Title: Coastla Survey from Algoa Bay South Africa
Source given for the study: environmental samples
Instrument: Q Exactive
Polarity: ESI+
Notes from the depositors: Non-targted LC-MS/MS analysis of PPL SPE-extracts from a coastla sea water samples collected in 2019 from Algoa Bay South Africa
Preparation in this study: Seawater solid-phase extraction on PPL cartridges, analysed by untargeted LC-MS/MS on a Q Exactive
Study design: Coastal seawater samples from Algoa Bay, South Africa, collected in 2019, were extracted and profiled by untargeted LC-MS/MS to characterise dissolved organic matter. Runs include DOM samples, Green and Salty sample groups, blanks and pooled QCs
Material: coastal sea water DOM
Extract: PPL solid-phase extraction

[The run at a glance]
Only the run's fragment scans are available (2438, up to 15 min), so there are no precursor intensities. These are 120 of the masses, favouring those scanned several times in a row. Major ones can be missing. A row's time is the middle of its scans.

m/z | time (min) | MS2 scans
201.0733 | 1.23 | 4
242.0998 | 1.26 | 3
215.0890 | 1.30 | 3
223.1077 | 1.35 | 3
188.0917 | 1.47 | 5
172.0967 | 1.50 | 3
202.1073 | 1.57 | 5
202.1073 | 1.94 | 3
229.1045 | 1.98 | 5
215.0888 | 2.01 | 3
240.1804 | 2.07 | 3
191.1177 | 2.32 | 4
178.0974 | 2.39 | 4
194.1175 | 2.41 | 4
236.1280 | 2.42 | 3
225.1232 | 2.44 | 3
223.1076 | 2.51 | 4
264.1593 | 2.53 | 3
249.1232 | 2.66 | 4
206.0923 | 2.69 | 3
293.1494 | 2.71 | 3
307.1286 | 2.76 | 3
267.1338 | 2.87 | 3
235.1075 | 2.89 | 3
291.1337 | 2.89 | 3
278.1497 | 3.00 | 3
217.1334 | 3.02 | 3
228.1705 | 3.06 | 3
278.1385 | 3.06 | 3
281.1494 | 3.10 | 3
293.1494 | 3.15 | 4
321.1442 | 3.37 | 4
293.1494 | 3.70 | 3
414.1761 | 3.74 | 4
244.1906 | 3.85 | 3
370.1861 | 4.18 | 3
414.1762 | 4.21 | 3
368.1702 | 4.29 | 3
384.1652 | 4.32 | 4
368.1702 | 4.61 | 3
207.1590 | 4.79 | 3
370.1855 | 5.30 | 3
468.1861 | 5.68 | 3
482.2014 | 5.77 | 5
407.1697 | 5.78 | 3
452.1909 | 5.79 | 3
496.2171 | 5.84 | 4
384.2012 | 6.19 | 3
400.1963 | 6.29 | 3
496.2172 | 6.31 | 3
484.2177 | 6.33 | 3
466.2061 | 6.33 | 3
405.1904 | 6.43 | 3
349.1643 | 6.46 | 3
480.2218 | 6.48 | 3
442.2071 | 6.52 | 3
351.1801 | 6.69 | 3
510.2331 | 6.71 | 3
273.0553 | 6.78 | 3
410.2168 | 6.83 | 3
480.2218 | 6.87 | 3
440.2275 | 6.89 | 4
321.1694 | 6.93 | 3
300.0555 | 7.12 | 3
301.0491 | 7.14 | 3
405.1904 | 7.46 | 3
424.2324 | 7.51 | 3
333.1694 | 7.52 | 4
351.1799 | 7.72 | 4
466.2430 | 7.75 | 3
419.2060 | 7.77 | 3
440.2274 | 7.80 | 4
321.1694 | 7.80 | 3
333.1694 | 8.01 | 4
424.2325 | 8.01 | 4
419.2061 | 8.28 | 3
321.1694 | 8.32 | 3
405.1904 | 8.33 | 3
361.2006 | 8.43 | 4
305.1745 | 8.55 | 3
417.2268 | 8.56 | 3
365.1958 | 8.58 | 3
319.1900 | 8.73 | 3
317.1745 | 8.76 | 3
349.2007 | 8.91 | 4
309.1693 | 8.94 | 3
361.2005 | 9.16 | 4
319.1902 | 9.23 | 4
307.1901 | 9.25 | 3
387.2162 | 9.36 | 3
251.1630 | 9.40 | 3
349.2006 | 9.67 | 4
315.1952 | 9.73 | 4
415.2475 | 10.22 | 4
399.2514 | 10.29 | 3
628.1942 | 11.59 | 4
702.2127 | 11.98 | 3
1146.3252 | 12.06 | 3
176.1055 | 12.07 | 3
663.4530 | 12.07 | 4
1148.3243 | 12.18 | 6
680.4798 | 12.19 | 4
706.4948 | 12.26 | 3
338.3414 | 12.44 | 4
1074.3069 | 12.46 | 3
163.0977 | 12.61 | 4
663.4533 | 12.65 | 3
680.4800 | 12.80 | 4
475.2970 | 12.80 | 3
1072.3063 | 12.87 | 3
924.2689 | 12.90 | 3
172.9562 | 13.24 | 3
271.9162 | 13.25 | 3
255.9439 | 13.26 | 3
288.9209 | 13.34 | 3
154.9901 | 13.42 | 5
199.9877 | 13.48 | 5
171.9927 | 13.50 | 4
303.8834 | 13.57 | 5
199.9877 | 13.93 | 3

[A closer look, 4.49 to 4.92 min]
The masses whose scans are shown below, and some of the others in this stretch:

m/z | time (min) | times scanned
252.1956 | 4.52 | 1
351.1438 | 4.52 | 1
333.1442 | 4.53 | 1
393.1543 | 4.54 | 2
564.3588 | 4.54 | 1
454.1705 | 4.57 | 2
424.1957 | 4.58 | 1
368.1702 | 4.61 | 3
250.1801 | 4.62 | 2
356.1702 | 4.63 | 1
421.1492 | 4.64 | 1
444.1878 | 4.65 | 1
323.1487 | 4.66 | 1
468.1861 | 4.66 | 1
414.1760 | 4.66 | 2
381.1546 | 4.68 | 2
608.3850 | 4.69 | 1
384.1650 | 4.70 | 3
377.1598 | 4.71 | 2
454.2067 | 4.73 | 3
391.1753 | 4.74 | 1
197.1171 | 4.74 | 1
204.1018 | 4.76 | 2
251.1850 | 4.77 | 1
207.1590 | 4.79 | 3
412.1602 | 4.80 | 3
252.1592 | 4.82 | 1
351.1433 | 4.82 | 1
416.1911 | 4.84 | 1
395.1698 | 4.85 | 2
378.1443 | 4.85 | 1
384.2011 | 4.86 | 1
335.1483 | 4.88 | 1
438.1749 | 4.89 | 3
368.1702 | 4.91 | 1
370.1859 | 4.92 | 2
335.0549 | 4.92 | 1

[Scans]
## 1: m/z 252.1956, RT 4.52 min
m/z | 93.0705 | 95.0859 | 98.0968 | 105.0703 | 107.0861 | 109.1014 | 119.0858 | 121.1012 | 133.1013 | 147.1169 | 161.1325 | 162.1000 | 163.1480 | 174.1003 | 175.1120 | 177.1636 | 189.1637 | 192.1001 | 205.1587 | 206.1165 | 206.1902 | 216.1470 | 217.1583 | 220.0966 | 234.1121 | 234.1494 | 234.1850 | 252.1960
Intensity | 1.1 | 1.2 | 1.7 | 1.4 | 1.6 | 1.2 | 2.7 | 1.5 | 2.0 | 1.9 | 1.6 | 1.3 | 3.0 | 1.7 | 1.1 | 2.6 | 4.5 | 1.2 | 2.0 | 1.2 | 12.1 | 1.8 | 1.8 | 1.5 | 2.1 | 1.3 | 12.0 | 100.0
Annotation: Composition C15H26NO2+; not identified further. Confidence 1.00.
Fragment ions:
93.0705 = C7H9+
95.0859 = C7H11+
98.0968 = C6H12N+
105.0703 = C8H9+
107.0861 = C8H11+
109.1014 = C8H13+
119.0858 = C9H11+
147.1169 = C11H15+
161.1325 = C12H17+
163.1480 = C12H19+
175.1120 = C12H15O+
177.1636 = C13H21+
189.1637 = C14H21+
205.1587 = C14H21O+
206.1902 = C14H24N+
217.1583 = C15H21O+
234.1850 = C15H24NO+
252.1960 = C15H26NO2+ (precursor)

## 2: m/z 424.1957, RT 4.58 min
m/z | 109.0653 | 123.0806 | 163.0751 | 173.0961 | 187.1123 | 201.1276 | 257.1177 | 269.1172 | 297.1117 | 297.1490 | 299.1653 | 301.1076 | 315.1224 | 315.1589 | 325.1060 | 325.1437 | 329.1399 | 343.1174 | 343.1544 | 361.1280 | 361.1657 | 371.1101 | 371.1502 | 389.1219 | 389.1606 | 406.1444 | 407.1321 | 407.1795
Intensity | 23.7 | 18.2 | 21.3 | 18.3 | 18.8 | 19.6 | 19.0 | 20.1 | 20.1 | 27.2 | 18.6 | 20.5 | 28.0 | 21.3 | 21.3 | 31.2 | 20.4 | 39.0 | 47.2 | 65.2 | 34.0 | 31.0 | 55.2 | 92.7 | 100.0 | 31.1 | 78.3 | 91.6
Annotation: Tentative composition C21H30NO8+. Another ion of the same compound would help confirm this. Confidence 0.88.
Fragment ions:
109.0653 = C7H9O+
163.0751 = C10H11O2+
187.1123 = C13H15O+
201.1276 = C14H17O+
257.1177 = C16H17O3+
297.1117 = C18H17O4+
297.1490 = C19H21O3+
299.1653 = C19H23O3+
315.1224 = C18H19O5+
315.1589 = C19H23O4+
325.1437 = C20H21O4+
343.1174 = C19H19O6+
343.1544 = C20H23O5+
361.1280 = C19H21O7+
361.1657 = C20H25O6+
371.1502 = C21H23O6+
389.1606 = C21H25O7+

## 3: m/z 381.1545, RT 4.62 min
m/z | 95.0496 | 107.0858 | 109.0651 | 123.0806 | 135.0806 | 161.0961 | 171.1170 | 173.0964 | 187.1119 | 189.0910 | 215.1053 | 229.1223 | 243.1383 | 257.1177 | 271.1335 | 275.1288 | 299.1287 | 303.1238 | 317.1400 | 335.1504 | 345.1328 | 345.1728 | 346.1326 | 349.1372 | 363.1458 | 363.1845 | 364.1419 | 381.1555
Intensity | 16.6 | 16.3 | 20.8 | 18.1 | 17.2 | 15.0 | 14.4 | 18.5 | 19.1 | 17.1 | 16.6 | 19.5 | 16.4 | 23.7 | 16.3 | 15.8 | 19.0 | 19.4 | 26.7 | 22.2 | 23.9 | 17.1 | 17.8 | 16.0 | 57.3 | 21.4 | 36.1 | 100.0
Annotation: Tentative composition C19H25O8+. Confidence 0.84.
Fragment ions:
95.0496 = C6H7O+
107.0858 = C8H11+
109.0651 = C7H9O+
171.1170 = C13H15+
187.1119 = C13H15O+
189.0910 = C12H13O2+
229.1223 = C15H17O2+
243.1383 = C16H19O2+
257.1177 = C16H17O3+
271.1335 = C17H19O3+
275.1288 = C16H19O4+
299.1287 = C18H19O4+
303.1238 = C17H19O5+
345.1328 = C19H21O6+
381.1555 = C19H25O8+ (precursor)

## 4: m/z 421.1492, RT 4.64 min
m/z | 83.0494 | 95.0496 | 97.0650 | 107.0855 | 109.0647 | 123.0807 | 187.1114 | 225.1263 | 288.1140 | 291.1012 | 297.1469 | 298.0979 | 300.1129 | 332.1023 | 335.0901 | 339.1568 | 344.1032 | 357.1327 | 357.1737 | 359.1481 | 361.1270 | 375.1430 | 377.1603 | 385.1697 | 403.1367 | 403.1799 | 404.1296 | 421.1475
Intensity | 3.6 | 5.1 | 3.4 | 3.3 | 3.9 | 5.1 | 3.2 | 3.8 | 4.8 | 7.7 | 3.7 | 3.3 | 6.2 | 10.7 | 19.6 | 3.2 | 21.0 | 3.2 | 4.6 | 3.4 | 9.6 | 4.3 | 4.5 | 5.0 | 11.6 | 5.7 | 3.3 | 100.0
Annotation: Tentative composition C21H25O9+.

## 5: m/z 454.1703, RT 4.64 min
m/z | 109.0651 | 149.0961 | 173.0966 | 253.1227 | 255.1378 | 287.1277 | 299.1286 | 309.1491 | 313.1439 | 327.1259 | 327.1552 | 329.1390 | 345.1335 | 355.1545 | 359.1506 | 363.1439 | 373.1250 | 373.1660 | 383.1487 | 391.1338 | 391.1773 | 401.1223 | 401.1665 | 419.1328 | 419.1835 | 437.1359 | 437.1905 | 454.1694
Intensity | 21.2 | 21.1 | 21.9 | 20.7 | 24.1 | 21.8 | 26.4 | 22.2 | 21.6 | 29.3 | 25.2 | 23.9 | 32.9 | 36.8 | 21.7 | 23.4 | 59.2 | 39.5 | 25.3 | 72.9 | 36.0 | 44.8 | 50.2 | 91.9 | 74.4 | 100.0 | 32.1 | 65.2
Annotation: Tentative composition C21H28NO10+. This scan alone may not settle the call. Confidence 0.74.
Fragment ions:
109.0651 = C7H9O+
253.1227 = C17H17O2+
255.1378 = C17H19O2+
287.1277 = C17H19O4+
299.1286 = C18H19O4+
309.1491 = C20H21O3+
313.1439 = C19H21O4+
329.1390 = C19H21O5+
345.1335 = C19H21O6+
363.1439 = C19H23O7+
401.1223 = C21H21O8+
419.1328 = C21H23O9+
454.1694 = C21H28NO10+ (precursor)

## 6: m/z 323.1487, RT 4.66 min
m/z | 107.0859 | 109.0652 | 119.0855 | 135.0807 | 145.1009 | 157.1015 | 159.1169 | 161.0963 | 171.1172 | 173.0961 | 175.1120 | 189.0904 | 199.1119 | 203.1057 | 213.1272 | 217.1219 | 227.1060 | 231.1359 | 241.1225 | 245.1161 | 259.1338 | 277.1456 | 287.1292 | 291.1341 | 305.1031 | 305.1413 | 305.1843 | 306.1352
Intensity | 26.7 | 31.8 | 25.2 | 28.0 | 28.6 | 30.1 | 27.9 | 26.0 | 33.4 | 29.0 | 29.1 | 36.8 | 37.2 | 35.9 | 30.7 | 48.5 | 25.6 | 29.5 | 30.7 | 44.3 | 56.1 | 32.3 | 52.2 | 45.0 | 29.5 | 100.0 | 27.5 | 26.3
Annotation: Precursor loses 2 H2O to 287.1292, CH2O2 + H2O to 259.1338. Small ions: 171.1172 C13H15+, 157.1015 C12H13+, 119.0855 C9H11+, 109.0652 C7H9O+, 107.0859 C8H11+.

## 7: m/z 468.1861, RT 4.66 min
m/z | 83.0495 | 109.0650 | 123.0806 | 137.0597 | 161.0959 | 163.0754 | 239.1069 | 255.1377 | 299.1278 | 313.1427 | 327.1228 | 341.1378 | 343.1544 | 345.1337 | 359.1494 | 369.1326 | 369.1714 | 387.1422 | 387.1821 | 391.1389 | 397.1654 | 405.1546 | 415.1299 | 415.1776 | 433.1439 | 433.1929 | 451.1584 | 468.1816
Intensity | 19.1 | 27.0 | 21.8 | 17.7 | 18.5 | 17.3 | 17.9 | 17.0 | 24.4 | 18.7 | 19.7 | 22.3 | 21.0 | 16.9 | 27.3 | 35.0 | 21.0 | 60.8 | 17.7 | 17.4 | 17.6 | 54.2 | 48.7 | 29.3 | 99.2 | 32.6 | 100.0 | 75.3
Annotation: Small ions: 137.0597 C8H9O2+, 109.0650 C7H9O+, 83.0495 C5H7O+.

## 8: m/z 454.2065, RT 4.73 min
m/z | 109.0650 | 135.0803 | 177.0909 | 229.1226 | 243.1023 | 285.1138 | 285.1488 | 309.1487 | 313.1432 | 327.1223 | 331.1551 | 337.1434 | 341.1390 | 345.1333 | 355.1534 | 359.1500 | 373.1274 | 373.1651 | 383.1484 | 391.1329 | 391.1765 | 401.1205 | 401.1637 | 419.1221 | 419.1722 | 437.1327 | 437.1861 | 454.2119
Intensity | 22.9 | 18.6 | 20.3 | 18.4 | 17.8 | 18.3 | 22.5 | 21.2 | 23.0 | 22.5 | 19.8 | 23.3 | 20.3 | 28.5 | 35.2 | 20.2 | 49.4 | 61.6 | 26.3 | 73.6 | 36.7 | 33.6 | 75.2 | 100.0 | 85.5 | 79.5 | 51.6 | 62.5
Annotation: Small ions: 109.0650 C7H9O+.

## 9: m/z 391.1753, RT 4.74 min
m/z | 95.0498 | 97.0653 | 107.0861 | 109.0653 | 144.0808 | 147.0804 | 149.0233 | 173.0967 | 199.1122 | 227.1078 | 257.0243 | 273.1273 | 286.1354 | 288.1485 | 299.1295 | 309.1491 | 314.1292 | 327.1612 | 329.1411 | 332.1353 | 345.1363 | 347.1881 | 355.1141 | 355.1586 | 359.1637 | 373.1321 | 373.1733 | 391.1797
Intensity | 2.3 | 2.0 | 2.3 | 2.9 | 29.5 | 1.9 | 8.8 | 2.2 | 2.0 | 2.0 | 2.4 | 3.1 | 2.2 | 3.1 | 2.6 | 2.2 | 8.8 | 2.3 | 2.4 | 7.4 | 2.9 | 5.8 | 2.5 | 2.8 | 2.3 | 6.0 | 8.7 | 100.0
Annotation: Small ions: 144.0808 C10H10N+, 109.0653 C7H9O+, 97.0653 C6H9O+.

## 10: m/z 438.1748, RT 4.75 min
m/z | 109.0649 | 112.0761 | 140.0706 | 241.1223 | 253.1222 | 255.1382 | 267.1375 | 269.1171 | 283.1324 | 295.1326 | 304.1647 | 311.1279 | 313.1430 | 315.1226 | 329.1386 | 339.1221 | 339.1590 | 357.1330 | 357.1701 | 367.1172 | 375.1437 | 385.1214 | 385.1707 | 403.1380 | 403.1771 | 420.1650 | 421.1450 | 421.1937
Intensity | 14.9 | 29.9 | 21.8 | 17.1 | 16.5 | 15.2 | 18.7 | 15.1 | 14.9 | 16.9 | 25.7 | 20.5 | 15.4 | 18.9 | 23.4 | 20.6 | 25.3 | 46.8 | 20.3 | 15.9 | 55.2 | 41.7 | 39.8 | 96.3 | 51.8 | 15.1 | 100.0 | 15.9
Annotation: Precursor loses H2O to 420.1650, H2O + NH3 to 403.1380. Small ions: 140.0706 C7H10NO2+, 112.0761 C6H10NO+, 109.0649 C7H9O+.

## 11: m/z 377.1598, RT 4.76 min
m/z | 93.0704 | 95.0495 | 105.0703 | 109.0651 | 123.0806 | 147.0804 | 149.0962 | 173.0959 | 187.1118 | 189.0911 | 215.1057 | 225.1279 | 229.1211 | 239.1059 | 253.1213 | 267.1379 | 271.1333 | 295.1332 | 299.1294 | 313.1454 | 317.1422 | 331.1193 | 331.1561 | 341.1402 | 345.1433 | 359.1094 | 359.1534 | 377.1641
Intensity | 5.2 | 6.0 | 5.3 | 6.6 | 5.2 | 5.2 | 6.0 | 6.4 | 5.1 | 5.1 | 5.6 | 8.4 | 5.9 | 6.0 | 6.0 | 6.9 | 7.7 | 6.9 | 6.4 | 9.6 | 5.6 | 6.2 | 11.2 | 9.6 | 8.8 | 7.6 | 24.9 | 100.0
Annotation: Precursor loses 2 H2O to 341.1402, C2H6O to 331.1193, CH2O2 + H2O to 313.1454. Small ions: 109.0651 C7H9O+, 105.0703 C8H9+, 95.0495 C6H7O+, 93.0704 C7H9+.

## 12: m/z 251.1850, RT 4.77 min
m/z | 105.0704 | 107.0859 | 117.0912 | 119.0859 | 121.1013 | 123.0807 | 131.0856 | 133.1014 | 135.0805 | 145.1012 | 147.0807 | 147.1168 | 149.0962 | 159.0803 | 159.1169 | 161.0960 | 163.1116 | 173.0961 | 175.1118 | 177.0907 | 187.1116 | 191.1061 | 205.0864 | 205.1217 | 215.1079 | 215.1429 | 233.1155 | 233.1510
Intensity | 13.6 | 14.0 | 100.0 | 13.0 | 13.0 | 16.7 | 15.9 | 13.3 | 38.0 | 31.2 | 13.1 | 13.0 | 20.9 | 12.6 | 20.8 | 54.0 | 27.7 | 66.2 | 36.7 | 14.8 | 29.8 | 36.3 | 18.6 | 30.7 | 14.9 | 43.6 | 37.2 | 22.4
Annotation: Small ions: 119.0859 C9H11+, 117.0912 C6H13O2+, 107.0859 C8H11+, 105.0704 C8H9+.

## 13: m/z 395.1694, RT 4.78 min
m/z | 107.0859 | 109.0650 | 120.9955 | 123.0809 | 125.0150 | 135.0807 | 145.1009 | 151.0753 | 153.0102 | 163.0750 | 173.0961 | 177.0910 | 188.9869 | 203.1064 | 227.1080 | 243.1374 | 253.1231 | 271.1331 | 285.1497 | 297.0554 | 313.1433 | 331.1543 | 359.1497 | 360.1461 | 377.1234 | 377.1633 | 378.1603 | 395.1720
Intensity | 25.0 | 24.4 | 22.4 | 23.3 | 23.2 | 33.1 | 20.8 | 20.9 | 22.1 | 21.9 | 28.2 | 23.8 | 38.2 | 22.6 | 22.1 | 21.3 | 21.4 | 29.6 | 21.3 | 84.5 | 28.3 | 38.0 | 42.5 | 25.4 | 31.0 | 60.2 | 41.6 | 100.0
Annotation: C20H27O8+; most likely C20H26O8 as [M+H]+. No structure assigned. Confidence 0.80.
Fragment ions:
107.0859 = C8H11+
109.0650 = C7H9O+
151.0753 = C9H11O2+
163.0750 = C10H11O2+
177.0910 = C11H13O2+
203.1064 = C13H15O2+
243.1374 = C16H19O2+
253.1231 = C17H17O2+
271.1331 = C17H19O3+
313.1433 = C19H21O4+
331.1543 = C19H23O5+
359.1497 = C20H23O6+
395.1720 = C20H27O8+ (precursor)
Ranked candidates for C20H26O8 [M+H]+:
0.20 Glaucarubolone, CC1=CC(=O)C(O)C2(C)C1CC1OC(=O)C(O)C3C(C)C(O)C4(O)OCC13C42
0.80 other

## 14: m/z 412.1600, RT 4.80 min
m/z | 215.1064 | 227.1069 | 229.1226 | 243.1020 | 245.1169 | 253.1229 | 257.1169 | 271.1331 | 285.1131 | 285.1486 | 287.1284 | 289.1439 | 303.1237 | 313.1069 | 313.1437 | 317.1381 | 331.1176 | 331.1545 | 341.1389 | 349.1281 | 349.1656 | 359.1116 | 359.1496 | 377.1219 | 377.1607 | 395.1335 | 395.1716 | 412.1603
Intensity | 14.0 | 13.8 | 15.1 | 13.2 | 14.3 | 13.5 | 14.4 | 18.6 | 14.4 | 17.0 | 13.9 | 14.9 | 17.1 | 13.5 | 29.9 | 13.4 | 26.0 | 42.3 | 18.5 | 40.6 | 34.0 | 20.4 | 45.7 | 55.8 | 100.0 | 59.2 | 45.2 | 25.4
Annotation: C19H26NO9+; most likely C19H22O9 as [M+NH4]+. No structure assigned. Confidence 0.88.
Fragment ions:
215.1064 = C14H15O2+
227.1069 = C15H15O2+
229.1226 = C15H17O2+
243.1020 = C15H15O3+
245.1169 = C15H17O3+
253.1229 = C17H17O2+
257.1169 = C16H17O3+
271.1331 = C17H19O3+
285.1131 = C17H17O4+
285.1486 = C18H21O3+
287.1284 = C17H19O4+
289.1439 = C17H21O4+
303.1237 = C17H19O5+
313.1069 = C18H17O5+
317.1381 = C18H21O5+
331.1176 = C18H19O6+
349.1281 = C18H21O7+
395.1335 = C19H23O9+
412.1603 = C19H26NO9+ (precursor)

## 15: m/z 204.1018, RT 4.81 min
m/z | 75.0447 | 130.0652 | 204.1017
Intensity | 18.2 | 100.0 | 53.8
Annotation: Composition C12H14NO2+; not identified further. Confidence 0.99.
Fragment ions:
75.0447 = C3H7O2+
130.0652 = C9H8N+
204.1017 = C12H14NO2+ (precursor)

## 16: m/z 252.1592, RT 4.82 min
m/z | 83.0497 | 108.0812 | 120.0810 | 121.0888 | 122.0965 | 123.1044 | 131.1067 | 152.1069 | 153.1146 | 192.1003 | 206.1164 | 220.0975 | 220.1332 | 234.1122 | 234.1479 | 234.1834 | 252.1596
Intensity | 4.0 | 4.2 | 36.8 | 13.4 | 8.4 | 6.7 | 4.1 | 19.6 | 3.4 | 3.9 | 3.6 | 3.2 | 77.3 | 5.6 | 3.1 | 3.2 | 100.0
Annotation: C14H22NO3+; most likely C14H21NO3 as [M+H]+. No structure assigned. Confidence 0.86.
Fragment ions:
83.0497 = C5H7O+
108.0812 = C7H10N+
120.0810 = C8H10N+
122.0965 = C8H12N+
131.1067 = C7H15O2+
152.1069 = C9H14NO+
220.1332 = C13H18NO2+
252.1596 = C14H22NO3+ (precursor)

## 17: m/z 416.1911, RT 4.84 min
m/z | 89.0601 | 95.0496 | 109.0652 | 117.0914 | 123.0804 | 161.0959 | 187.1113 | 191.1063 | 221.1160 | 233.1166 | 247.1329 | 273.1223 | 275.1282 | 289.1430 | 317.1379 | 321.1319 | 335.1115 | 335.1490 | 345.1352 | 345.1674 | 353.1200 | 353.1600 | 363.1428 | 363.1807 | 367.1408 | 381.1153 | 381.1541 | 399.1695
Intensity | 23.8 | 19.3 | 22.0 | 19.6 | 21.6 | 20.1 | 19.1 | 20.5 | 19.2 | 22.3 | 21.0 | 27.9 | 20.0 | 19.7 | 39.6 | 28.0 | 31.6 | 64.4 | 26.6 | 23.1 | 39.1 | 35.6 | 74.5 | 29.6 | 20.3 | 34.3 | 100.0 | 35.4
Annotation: C19H30NO9+; most likely C19H26O9 as [M+NH4]+. No structure assigned. Confidence 0.95.
Fragment ions:
89.0601 = C4H9O2+
95.0496 = C6H7O+
109.0652 = C7H9O+
117.0914 = C6H13O2+
187.1113 = C13H15O+
191.1063 = C12H15O2+
233.1166 = C14H17O3+
247.1329 = C15H19O3+
275.1282 = C16H19O4+
289.1430 = C17H21O4+
317.1379 = C18H21O5+
335.1490 = C18H23O6+
353.1600 = C18H25O7+
381.1541 = C19H25O8+

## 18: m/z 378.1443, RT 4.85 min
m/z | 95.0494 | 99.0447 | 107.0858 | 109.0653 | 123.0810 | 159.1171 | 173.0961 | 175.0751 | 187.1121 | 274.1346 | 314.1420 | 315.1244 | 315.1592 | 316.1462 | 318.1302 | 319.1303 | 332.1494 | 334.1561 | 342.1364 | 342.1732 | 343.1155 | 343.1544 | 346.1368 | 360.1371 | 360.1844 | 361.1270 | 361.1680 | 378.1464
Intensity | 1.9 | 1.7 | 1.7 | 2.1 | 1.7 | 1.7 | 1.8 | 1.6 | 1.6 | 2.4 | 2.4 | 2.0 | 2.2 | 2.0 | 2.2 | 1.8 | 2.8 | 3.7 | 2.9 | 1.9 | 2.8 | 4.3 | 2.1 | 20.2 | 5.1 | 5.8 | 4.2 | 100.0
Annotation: Tentative composition C21H20N3O4+.

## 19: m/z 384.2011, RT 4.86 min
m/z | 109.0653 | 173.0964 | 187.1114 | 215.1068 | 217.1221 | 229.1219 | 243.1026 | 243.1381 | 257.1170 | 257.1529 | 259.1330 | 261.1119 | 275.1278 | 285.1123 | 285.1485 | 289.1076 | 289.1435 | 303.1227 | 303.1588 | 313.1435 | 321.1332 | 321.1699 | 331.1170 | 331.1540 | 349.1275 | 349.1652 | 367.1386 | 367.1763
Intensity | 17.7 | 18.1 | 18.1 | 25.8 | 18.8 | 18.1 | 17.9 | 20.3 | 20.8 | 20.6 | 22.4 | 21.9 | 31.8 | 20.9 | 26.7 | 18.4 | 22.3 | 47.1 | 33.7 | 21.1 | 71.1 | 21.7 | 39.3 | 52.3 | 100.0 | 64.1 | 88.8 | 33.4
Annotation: C19H30NO7+; most likely C19H26O7 as [M+NH4]+. No structure assigned. Confidence 0.97.
Fragment ions:
109.0653 = C7H9O+
187.1114 = C13H15O+
217.1221 = C14H17O2+
243.1381 = C16H19O2+
257.1170 = C16H17O3+
257.1529 = C17H21O2+
259.1330 = C16H19O3+
275.1278 = C16H19O4+
285.1123 = C17H17O4+
285.1485 = C18H21O3+
289.1076 = C16H17O5+
289.1435 = C17H21O4+
303.1227 = C17H19O5+
303.1588 = C18H23O4+
313.1435 = C19H21O4+
321.1332 = C17H21O6+
321.1699 = C18H25O5+
331.1540 = C19H23O5+
349.1652 = C19H25O6+
367.1763 = C19H27O7+

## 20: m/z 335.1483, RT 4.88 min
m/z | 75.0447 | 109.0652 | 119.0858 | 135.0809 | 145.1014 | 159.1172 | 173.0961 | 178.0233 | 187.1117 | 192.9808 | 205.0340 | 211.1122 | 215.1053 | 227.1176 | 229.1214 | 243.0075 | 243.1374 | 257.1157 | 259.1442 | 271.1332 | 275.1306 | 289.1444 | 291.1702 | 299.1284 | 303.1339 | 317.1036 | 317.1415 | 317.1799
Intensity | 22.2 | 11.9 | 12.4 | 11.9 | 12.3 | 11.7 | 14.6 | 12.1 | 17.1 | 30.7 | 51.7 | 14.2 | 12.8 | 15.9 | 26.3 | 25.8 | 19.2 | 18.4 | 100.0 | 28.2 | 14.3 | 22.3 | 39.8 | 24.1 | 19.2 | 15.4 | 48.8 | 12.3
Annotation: C18H23O6+; most likely C18H22O6 as [M+H]+. No structure assigned.

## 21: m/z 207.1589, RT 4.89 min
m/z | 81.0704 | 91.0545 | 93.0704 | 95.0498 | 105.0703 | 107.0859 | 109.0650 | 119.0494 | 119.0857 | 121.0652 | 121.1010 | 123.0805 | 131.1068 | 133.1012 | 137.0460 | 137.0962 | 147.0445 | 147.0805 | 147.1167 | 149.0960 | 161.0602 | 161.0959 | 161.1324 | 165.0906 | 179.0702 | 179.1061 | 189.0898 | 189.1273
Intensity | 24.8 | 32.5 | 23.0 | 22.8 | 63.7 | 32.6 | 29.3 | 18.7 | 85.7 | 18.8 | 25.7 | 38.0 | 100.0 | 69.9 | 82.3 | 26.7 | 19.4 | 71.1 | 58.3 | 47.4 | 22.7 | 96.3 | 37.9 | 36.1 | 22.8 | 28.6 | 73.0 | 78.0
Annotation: Tentative composition C10H23O4+.

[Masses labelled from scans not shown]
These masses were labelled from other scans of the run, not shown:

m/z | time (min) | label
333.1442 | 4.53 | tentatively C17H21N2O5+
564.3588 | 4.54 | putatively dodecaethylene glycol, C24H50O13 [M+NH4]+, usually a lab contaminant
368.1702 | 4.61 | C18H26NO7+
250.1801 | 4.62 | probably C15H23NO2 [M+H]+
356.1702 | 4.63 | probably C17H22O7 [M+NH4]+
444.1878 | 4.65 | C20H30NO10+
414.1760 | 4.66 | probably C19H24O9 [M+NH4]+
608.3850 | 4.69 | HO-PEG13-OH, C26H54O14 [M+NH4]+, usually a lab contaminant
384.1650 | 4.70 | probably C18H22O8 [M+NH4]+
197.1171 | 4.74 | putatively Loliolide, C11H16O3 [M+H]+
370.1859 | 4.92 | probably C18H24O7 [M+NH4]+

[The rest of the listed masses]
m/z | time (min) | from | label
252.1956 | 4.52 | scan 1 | C15H26NO2+
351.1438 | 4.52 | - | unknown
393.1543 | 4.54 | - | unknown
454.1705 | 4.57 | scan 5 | tentatively C21H28NO10+
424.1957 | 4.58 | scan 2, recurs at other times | tentatively C21H30NO8+ (perhaps background, or a peak's tail)
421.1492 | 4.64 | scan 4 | tentatively C21H25O9+
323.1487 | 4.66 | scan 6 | unknown
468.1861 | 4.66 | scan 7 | unknown
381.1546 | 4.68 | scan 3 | tentatively C19H25O8+
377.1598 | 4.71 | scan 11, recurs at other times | unknown (perhaps background, or a peak's tail)
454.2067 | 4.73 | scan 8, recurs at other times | unknown (perhaps background, or a peak's tail)
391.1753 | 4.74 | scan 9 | unknown
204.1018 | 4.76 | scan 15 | C12H14NO2+
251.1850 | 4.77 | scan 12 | unknown
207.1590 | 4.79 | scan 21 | tentatively C10H23O4+
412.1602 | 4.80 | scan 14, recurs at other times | probably C19H22O9 [M+NH4]+ (perhaps background, or a peak's tail)
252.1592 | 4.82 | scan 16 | probably C14H21NO3 [M+H]+
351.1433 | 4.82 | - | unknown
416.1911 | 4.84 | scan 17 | probably C19H26O9 [M+NH4]+
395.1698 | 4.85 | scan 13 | probably C20H26O8 [M+H]+
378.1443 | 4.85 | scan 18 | tentatively C21H20N3O4+
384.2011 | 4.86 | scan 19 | probably C19H26O7 [M+NH4]+
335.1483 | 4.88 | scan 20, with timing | probably [M+H-H2O]+ of the molecule that gives 370.1859 (C18H24O7)
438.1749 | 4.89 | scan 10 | unknown
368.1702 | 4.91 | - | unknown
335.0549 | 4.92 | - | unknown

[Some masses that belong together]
- At 4.92 min, 2 masses probably come from one molecule, C18H24O7: 370.1859 [M+NH4]+ and 335.1483 [M+H-H2O]+.